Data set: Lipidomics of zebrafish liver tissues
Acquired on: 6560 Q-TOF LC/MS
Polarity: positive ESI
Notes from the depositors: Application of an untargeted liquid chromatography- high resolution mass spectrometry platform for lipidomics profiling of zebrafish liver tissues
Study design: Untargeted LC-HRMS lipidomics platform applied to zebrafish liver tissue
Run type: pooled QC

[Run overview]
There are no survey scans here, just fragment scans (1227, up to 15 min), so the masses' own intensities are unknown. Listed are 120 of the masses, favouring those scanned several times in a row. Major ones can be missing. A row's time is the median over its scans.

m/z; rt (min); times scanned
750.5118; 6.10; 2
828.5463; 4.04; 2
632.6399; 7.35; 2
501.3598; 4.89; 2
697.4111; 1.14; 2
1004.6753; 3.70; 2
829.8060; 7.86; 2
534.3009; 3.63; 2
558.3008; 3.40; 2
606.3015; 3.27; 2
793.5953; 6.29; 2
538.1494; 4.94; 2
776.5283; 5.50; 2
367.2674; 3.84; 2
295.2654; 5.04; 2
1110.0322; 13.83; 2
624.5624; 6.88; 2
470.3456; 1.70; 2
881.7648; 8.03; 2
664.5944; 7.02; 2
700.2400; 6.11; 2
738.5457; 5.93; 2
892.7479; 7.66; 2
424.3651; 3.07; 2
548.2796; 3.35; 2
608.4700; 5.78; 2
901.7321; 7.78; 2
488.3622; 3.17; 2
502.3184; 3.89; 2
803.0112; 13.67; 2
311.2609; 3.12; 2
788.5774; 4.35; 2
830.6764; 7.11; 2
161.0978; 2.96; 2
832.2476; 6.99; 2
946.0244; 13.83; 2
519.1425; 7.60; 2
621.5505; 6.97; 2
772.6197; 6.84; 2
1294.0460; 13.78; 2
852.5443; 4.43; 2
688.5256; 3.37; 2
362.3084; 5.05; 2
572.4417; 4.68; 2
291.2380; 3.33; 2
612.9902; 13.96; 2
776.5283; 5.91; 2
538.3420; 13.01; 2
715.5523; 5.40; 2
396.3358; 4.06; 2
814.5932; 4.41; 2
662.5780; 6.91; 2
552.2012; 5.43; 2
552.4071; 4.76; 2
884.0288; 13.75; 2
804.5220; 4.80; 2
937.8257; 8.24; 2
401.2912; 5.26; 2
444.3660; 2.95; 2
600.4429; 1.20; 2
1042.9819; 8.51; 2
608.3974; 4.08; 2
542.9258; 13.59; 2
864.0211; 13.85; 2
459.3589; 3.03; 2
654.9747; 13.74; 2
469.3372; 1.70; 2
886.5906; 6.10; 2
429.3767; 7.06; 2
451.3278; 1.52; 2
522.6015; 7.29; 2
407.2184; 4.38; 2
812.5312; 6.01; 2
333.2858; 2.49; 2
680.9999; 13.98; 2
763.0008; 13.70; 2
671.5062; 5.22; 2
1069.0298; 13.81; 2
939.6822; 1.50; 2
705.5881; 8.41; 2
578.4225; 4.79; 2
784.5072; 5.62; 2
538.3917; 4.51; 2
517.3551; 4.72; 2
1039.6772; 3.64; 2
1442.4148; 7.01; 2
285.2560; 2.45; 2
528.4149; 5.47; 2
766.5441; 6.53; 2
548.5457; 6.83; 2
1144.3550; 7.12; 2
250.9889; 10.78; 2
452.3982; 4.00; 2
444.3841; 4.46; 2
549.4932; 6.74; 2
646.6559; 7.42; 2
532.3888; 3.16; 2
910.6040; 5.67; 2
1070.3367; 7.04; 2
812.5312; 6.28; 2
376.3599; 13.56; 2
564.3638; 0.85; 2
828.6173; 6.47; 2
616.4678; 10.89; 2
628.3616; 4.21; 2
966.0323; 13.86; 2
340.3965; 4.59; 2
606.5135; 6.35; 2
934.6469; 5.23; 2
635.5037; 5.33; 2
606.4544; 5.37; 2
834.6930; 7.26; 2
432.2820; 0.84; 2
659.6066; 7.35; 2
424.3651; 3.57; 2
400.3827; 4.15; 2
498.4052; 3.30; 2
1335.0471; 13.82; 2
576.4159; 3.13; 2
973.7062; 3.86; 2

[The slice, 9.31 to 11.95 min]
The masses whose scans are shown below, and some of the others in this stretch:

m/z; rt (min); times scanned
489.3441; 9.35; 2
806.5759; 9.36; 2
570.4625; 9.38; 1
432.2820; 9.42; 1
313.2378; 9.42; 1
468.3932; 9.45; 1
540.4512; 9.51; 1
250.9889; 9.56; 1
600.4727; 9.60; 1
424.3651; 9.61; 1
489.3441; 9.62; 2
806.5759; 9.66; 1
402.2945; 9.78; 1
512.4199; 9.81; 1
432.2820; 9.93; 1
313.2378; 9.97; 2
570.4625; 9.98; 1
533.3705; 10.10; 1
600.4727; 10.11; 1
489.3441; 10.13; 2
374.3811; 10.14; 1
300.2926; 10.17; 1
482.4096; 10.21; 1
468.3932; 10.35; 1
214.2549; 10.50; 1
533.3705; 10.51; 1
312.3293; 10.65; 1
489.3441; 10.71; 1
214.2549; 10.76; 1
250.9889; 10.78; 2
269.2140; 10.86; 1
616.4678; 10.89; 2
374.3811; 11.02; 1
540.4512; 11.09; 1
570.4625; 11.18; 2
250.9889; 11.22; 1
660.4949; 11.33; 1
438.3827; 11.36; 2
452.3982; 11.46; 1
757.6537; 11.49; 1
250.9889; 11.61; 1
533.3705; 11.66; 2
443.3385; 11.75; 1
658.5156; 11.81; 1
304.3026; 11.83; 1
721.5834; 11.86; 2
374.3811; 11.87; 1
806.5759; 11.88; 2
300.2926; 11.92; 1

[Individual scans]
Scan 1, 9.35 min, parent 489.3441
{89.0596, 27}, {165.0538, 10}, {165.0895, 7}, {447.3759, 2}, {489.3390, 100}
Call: Likely formula C24H50O8 ([M+Na]+, ion C24H50NaO8+). Likely class: Organooxygen compounds. Another ion of the same compound would help confirm this.
Annotated peaks:
- 489.3390 = C24H50NaO8+ precursor
- 165.0538 = C9H9O3+
- 89.0596 = C4H9O2+

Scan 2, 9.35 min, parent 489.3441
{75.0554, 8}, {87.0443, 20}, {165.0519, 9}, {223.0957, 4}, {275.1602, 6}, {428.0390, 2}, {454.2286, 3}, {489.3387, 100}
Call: Likely formula C24H50O8 ([M+Na]+, ion C24H50NaO8+). Likely class: Organooxygen compounds. Another ion of the same compound would help confirm this.
Annotated peaks:
- 489.3387 = C24H50NaO8+ precursor
- 87.0443 = C4H7O2+

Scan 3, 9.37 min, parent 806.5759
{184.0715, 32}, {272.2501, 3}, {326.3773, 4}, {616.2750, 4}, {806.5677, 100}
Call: The ion is C46H81NO8P+. A better scan would help confirm this.

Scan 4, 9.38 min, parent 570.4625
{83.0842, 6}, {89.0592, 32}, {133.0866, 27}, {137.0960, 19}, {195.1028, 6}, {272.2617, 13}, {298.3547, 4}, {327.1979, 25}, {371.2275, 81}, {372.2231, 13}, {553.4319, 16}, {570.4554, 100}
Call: Likely formula C29H60O9 ([M+NH4]+, ion C29H64NO9+).
Ranked candidates for C29H60O9 [M+NH4]+:
- 0.23 CCCCCCCCCCCC(C)OCCOCCOCCOCCOCCOCCOCCOCCO
- 0.06 CCCCCCCCCCCCCOCCOCCOCCOCCOCCOCCOCCOCCO
- 0.03 CCCCCCC(CCCCCC)OCCOCCOCCOCCOCCOCCOCCOCCO (in silico)
- 0.68 other
Annotated peaks:
- 570.4554 = C29H64NO9+ precursor
- 553.4319 = C29H61O9+ loss of NH3
- 372.2231 = C15H34NO9+
- 371.2275 = C16H35O9+
- 137.0960 = C9H13O+
- 133.0866 = C6H13O3+
- 89.0592 = C4H9O2+

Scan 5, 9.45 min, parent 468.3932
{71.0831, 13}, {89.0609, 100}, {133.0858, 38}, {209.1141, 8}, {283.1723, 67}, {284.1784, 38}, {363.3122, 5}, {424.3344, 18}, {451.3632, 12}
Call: Tentative composition C24H54NO7+. The call may need more than this one scan.

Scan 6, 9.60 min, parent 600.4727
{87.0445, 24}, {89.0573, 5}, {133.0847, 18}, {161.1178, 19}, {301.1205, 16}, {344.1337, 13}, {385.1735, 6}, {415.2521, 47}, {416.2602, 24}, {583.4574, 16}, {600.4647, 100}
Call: [M+NH4]+ of C30H62O10; a weak lead is Polidocanol, CCCCCCCCCCCCOCCOCCOCCOCCOCCOCCOCCOCCOCCO or something close to it. Likely class: Organooxygen compounds.
Annotated peaks:
- 600.4647 = C30H66NO10+ precursor
- 415.2521 = C18H39O10+
- 161.1178 = C8H17O3+
- 133.0847 = C6H13O3+
- 87.0445 = C4H7O2+

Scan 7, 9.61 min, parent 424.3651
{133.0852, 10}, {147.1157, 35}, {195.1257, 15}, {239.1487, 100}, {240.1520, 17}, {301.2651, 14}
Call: [M+NH4]+ of C22H46O6; probably Laureth-5, CCCCCCCCCCCCOCCOCCOCCOCCOCCO or a near isomer. Likely class: Organooxygen compounds.
Ranked candidates for C22H46O6 [M+NH4]+:
- 0.40 Laureth-5, CCCCCCCCCCCCOCCOCCOCCOCCOCCO
- 0.19 CCCCCCCCCCC(C)OCCOCCOCCOCCOCCO
- 0.41 other
Annotated peaks:
- 239.1487 = C10H23O6+
- 147.1157 = C11H15+

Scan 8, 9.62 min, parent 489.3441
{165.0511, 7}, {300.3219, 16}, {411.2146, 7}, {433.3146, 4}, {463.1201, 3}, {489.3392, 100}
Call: Tentative composition C24H50NaO8+. Another ion of the same compound would help confirm this.

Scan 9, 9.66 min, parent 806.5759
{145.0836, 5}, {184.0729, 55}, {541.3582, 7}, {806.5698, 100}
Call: Likely formula C46H80NO8P ([M+H]+, ion C46H81NO8P+). Likely class: Glycerophospholipids.
Annotated peaks:
- 806.5698 = C46H81NO8P+ precursor
- 184.0729 = C5H15NO4P+

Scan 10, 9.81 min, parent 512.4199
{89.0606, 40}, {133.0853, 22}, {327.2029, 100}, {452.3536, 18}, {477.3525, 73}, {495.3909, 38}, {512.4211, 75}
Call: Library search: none. Formula: undetermined. Precursor loses NH3 to 495.3909. Low-mass fragments fit 89.0606 C4H9O2+. Commonly read as 89.0606 (polyethylene glycol unit), though other structures fit.

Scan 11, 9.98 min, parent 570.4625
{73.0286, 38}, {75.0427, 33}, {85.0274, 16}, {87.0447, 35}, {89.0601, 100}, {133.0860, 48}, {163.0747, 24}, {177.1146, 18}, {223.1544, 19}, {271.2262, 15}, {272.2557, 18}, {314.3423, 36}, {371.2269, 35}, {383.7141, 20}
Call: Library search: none. Formula: undetermined. Low-mass fragments fit 89.0601 C4H9O2+, 87.0447 C4H7O2+, 73.0286 C3H5O2+. Commonly read as 89.0601 (polyethylene glycol unit), though other structures fit.

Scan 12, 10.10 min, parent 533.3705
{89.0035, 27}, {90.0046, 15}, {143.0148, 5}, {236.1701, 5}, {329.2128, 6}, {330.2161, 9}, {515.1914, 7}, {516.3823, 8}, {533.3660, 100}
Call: The ion is C26H54NaO9+. Another ion of the same compound would help confirm this.

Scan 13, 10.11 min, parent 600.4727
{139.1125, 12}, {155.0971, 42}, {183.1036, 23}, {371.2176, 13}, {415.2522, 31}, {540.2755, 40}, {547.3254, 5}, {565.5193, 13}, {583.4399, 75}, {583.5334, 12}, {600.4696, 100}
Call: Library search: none. Formula: undetermined. Precursor loses NH3 to 583.4399. Low-mass fragments fit 139.1125 C9H15O+.

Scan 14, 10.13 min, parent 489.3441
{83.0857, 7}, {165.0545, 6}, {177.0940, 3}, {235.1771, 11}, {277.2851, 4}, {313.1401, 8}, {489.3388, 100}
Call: Tentative composition C26H49O8+. A better scan would help confirm this.

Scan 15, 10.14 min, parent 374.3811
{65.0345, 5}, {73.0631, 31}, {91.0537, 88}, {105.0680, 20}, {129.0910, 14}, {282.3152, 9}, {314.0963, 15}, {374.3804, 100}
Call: The ion is C26H48N+. Likely class: Benzene and substituted derivatives.
Annotated peaks:
- 374.3804 = C26H48N+ precursor
- 282.3152 = C19H40N+ loss of C7H8
- 91.0537 = C7H7+

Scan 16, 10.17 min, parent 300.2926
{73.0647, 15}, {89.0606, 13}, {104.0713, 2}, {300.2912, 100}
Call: Likely formula C18H37NO2 ([M+H]+, ion C18H38NO2+).
Annotated peaks:
- 300.2912 = C18H38NO2+ precursor
- 104.0713 = C4H10NO2+
- 73.0647 = C4H9O+

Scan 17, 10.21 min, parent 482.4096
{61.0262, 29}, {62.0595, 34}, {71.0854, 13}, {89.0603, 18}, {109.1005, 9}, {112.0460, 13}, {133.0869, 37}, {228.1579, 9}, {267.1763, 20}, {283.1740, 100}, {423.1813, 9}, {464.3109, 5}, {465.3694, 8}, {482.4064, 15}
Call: The ion is C25H56NO7+. Likely class: Organooxygen compounds. A better scan would help confirm this.
Annotated peaks:
- 482.4064 = C25H56NO7+ precursor
- 283.1740 = C12H27O7+
- 228.1579 = C12H22NO3+
- 109.1005 = C8H13+
- 71.0854 = C5H11+

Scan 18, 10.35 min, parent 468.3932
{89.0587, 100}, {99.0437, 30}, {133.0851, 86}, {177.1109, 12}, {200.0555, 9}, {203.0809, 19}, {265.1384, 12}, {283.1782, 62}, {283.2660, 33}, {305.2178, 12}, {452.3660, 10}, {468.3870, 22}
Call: Likely formula C24H50O7 ([M+NH4]+, ion C24H54NO7+). Likely class: Organooxygen compounds.
Ranked candidates for C24H50O7 [M+NH4]+:
- 0.14 Hexaethylene glycol monododecyl ether, CCCCCCCCCCCCOCCOCCOCCOCCOCCOCCO
- 0.10 CCCCCCCCCCC(C)OCCOCCOCCOCCOCCOCCO (in silico)
- 0.05 CC(C)CC(C)CC(CC(C)C)OCCOCCOCCOCCOCCOCCO
- 0.71 other
Annotated peaks:
- 468.3870 = C24H54NO7+ precursor
- 99.0437 = C5H7O2+

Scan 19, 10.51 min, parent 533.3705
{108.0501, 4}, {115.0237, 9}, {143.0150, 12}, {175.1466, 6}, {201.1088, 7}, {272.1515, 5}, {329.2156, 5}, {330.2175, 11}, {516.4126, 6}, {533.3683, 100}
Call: The ion is C26H54NaO9+. Another ion of the same compound would help confirm this.

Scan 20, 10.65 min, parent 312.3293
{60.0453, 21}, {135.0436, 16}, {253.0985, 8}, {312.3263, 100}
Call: Tentative composition C20H42NO+. A better scan would help confirm this.

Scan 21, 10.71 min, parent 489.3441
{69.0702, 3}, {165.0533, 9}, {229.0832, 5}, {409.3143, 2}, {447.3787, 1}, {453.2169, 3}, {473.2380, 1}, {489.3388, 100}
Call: The ion is C24H50NaO8+. Another ion of the same compound would help confirm this.

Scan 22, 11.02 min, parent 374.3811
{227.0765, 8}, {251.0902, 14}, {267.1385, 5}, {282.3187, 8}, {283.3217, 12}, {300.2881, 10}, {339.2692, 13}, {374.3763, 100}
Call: Tentative composition C26H48N+.

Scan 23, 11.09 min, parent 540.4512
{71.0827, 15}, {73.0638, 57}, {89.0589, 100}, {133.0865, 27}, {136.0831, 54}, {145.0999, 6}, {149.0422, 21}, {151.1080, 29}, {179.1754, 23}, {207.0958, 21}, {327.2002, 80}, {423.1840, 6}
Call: Tentative composition C28H62NO8+.
Ranked candidates for C28H58O8 [M+NH4]+:
- 0.36 CCCCCCCCCCCCCCOCCOCCOCCOCCOCCOCCOCCO
- 0.64 other
Annotated peaks:
- 327.2002 = C14H31O8+
- 73.0638 = C4H9O+

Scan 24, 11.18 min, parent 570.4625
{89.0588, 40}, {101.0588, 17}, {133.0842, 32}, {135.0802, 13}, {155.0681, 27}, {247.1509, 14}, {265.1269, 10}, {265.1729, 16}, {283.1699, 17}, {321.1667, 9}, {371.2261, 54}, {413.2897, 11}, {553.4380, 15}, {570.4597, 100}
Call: The ion is C29H64NO9+. A better scan would help confirm this.

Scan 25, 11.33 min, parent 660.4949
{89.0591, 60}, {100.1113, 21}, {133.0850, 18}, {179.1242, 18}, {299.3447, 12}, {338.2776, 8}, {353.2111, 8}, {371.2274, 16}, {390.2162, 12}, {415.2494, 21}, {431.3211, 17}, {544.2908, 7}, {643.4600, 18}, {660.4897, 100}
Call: Tentative composition C32H70NO12+.
Annotated peaks:
- 660.4897 = C32H70NO12+ precursor
- 643.4600 = C32H67O12+ loss of NH3
- 371.2274 = C16H35O9+
- 353.2111 = C23H29O3+
- 133.0850 = C6H13O3+
- 89.0591 = C4H9O2+

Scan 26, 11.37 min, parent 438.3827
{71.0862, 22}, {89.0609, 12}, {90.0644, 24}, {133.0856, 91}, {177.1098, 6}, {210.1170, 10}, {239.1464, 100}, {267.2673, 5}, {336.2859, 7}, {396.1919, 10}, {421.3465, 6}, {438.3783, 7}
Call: The ion is C23H52NO6+. A better scan would help confirm this.

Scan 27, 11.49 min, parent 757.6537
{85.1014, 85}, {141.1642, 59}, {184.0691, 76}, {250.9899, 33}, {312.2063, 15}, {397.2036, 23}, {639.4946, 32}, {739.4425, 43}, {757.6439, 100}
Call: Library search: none. Formula: undetermined. Low-mass fragments fit 141.1642 C10H21+, 85.1014 C6H13+.

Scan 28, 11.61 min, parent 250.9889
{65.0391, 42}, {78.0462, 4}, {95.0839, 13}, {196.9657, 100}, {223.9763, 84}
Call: Reads as inorganic or metal-containing ion. A better scan would help confirm this.

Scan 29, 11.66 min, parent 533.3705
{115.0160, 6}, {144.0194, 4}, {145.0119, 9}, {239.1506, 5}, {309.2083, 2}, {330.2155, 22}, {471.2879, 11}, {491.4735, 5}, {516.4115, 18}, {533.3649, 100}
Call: Tentative composition C26H54NaO9+. Another ion of the same compound would help confirm this.

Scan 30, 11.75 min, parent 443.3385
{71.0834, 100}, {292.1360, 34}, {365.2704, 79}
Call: The ion is C23H48NaO6+. Another ion of the same compound would help confirm this.

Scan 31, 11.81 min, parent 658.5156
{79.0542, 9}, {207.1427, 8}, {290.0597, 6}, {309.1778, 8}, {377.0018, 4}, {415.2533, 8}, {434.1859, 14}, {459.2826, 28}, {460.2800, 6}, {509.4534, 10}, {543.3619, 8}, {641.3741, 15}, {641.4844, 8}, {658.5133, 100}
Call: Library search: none. Formula: undetermined. Precursor loses NH3 to 641.4844. Low-mass fragments fit 79.0542 C6H7+.

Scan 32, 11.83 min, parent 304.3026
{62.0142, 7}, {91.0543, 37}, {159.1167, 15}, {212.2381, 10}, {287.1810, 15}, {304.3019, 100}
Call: The ion is C21H38N+. Likely class: Benzene and substituted derivatives.
Annotated peaks:
- 304.3019 = C21H38N+ precursor
- 212.2381 = C14H30N+ loss of C7H8
- 159.1167 = C12H15+
- 91.0543 = C7H7+

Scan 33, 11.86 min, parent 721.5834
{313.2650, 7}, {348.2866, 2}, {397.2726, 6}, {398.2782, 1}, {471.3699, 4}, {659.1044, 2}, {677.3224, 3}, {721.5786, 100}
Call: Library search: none. Tentative formulas, best first: C40H82O8P+, score 0.09.

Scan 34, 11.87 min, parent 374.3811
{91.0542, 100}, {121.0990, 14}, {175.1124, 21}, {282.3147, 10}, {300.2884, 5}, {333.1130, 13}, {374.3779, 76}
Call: Likely formula C26H48N ([M]+, ion C26H48N+).
Ranked candidates:
- 0.42 benzyl-heptadecyl-dimethylazanium, CCCCCCCCCCCCCCCCC[N+](C)(C)Cc1ccccc1 as [M]+
- 0.12 N-benzyl-N-methyloctadecan-1-amine, CCCCCCCCCCCCCCCCCCN(C)Cc1ccccc1 as [M+H]+
- 0.05 N-benzylnonadecan-1-amine, CCCCCCCCCCCCCCCCCCCNCc1ccccc1 as [M+H]+ (in silico)
- 0.41 other
Annotated peaks:
- 374.3779 = C26H48N+ precursor
- 282.3147 = C19H40N+ loss of C7H8
- 91.0542 = C7H7+

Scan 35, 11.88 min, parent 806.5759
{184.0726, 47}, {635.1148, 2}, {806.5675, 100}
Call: Likely formula C46H80NO8P ([M+H]+, ion C46H81NO8P+). Likely class: Glycerophospholipids. A better scan would help confirm this.
Annotated peaks:
- 806.5675 = C46H81NO8P+ precursor
- 184.0726 = C5H15NO4P+

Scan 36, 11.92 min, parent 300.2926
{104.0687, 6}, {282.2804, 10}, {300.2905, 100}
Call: The ion is C18H38NO2+. A better scan would help confirm this.
Annotated peaks:
- 300.2905 = C18H38NO2+ precursor
- 282.2804 = C18H36NO+ loss of H2O

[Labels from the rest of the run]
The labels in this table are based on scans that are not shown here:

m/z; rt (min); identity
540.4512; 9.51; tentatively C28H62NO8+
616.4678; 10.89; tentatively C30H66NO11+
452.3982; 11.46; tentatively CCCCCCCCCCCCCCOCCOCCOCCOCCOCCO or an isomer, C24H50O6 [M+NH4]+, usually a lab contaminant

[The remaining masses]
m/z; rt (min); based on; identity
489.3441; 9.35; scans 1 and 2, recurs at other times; probably C24H50O8 [M+Na]+ (perhaps background, or a peak's tail)
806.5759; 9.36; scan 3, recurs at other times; probably C46H81NO8P+ (perhaps background, or a peak's tail)
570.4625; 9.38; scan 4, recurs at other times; probably C29H60O9 [M+NH4]+ (perhaps background, or a peak's tail)
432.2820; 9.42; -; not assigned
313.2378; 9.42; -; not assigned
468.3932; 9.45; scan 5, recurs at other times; tentatively C24H54NO7+ (perhaps background, or a peak's tail)
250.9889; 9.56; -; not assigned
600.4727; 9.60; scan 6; tentatively Polidocanol or an isomer, C30H62O10 [M+NH4]+, usually a lab contaminant
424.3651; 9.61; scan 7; likely Laureth-5 or an isomer, C22H46O6 [M+NH4]+, usually a lab contaminant
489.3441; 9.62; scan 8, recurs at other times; tentatively C24H50NaO8+ (perhaps background, or a peak's tail)
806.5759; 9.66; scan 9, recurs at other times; probably C46H80NO8P [M+H]+ (perhaps background, or a peak's tail)
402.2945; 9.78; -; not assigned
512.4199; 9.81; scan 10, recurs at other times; not assigned (perhaps background, or a peak's tail)
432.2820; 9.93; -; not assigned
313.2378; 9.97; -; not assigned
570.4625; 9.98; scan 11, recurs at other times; not assigned (perhaps background, or a peak's tail)
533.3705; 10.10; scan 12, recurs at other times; probably C26H54NaO9+ (perhaps background, or a peak's tail)
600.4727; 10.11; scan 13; not assigned
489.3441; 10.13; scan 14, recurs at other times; tentatively C26H49O8+ (perhaps background, or a peak's tail)
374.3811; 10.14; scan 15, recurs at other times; C26H48N+ (perhaps background, or a peak's tail)
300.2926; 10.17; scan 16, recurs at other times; probably C18H37NO2 [M+H]+ (perhaps background, or a peak's tail)
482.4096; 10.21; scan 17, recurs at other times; probably C25H56NO7+ (perhaps background, or a peak's tail)
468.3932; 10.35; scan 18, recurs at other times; probably C24H50O7 [M+NH4]+ (perhaps background, or a peak's tail)
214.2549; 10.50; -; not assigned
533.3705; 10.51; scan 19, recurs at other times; probably C26H54NaO9+ (perhaps background, or a peak's tail)
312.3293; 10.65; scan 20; tentatively C20H42NO+
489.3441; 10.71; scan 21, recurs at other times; probably C24H50NaO8+ (perhaps background, or a peak's tail)
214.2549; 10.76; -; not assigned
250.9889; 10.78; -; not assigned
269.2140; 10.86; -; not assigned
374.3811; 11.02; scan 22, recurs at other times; tentatively C26H48N+ (perhaps background, or a peak's tail)
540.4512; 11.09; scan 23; tentatively C28H62NO8+
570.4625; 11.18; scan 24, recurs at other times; probably C29H64NO9+ (perhaps background, or a peak's tail)
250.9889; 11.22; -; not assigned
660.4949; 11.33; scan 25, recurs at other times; tentatively C32H70NO12+ (perhaps background, or a peak's tail)
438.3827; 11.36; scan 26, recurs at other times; probably C23H52NO6+ (perhaps background, or a peak's tail)
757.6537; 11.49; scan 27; not assigned
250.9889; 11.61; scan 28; probably an inorganic or metal-containing ion
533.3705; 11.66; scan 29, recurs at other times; tentatively C26H54NaO9+ (perhaps background, or a peak's tail)
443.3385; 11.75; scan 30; probably C23H48NaO6+
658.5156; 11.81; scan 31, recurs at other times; not assigned (perhaps background, or a peak's tail)
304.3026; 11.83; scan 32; C21H38N+
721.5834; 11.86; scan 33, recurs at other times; not assigned (perhaps background, or a peak's tail)
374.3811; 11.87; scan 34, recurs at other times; probably C26H48N [M]+ (perhaps background, or a peak's tail)
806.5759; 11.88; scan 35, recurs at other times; probably C46H80NO8P [M+H]+ (perhaps background, or a peak's tail)
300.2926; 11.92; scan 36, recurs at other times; probably C18H38NO2+ (perhaps background, or a peak's tail)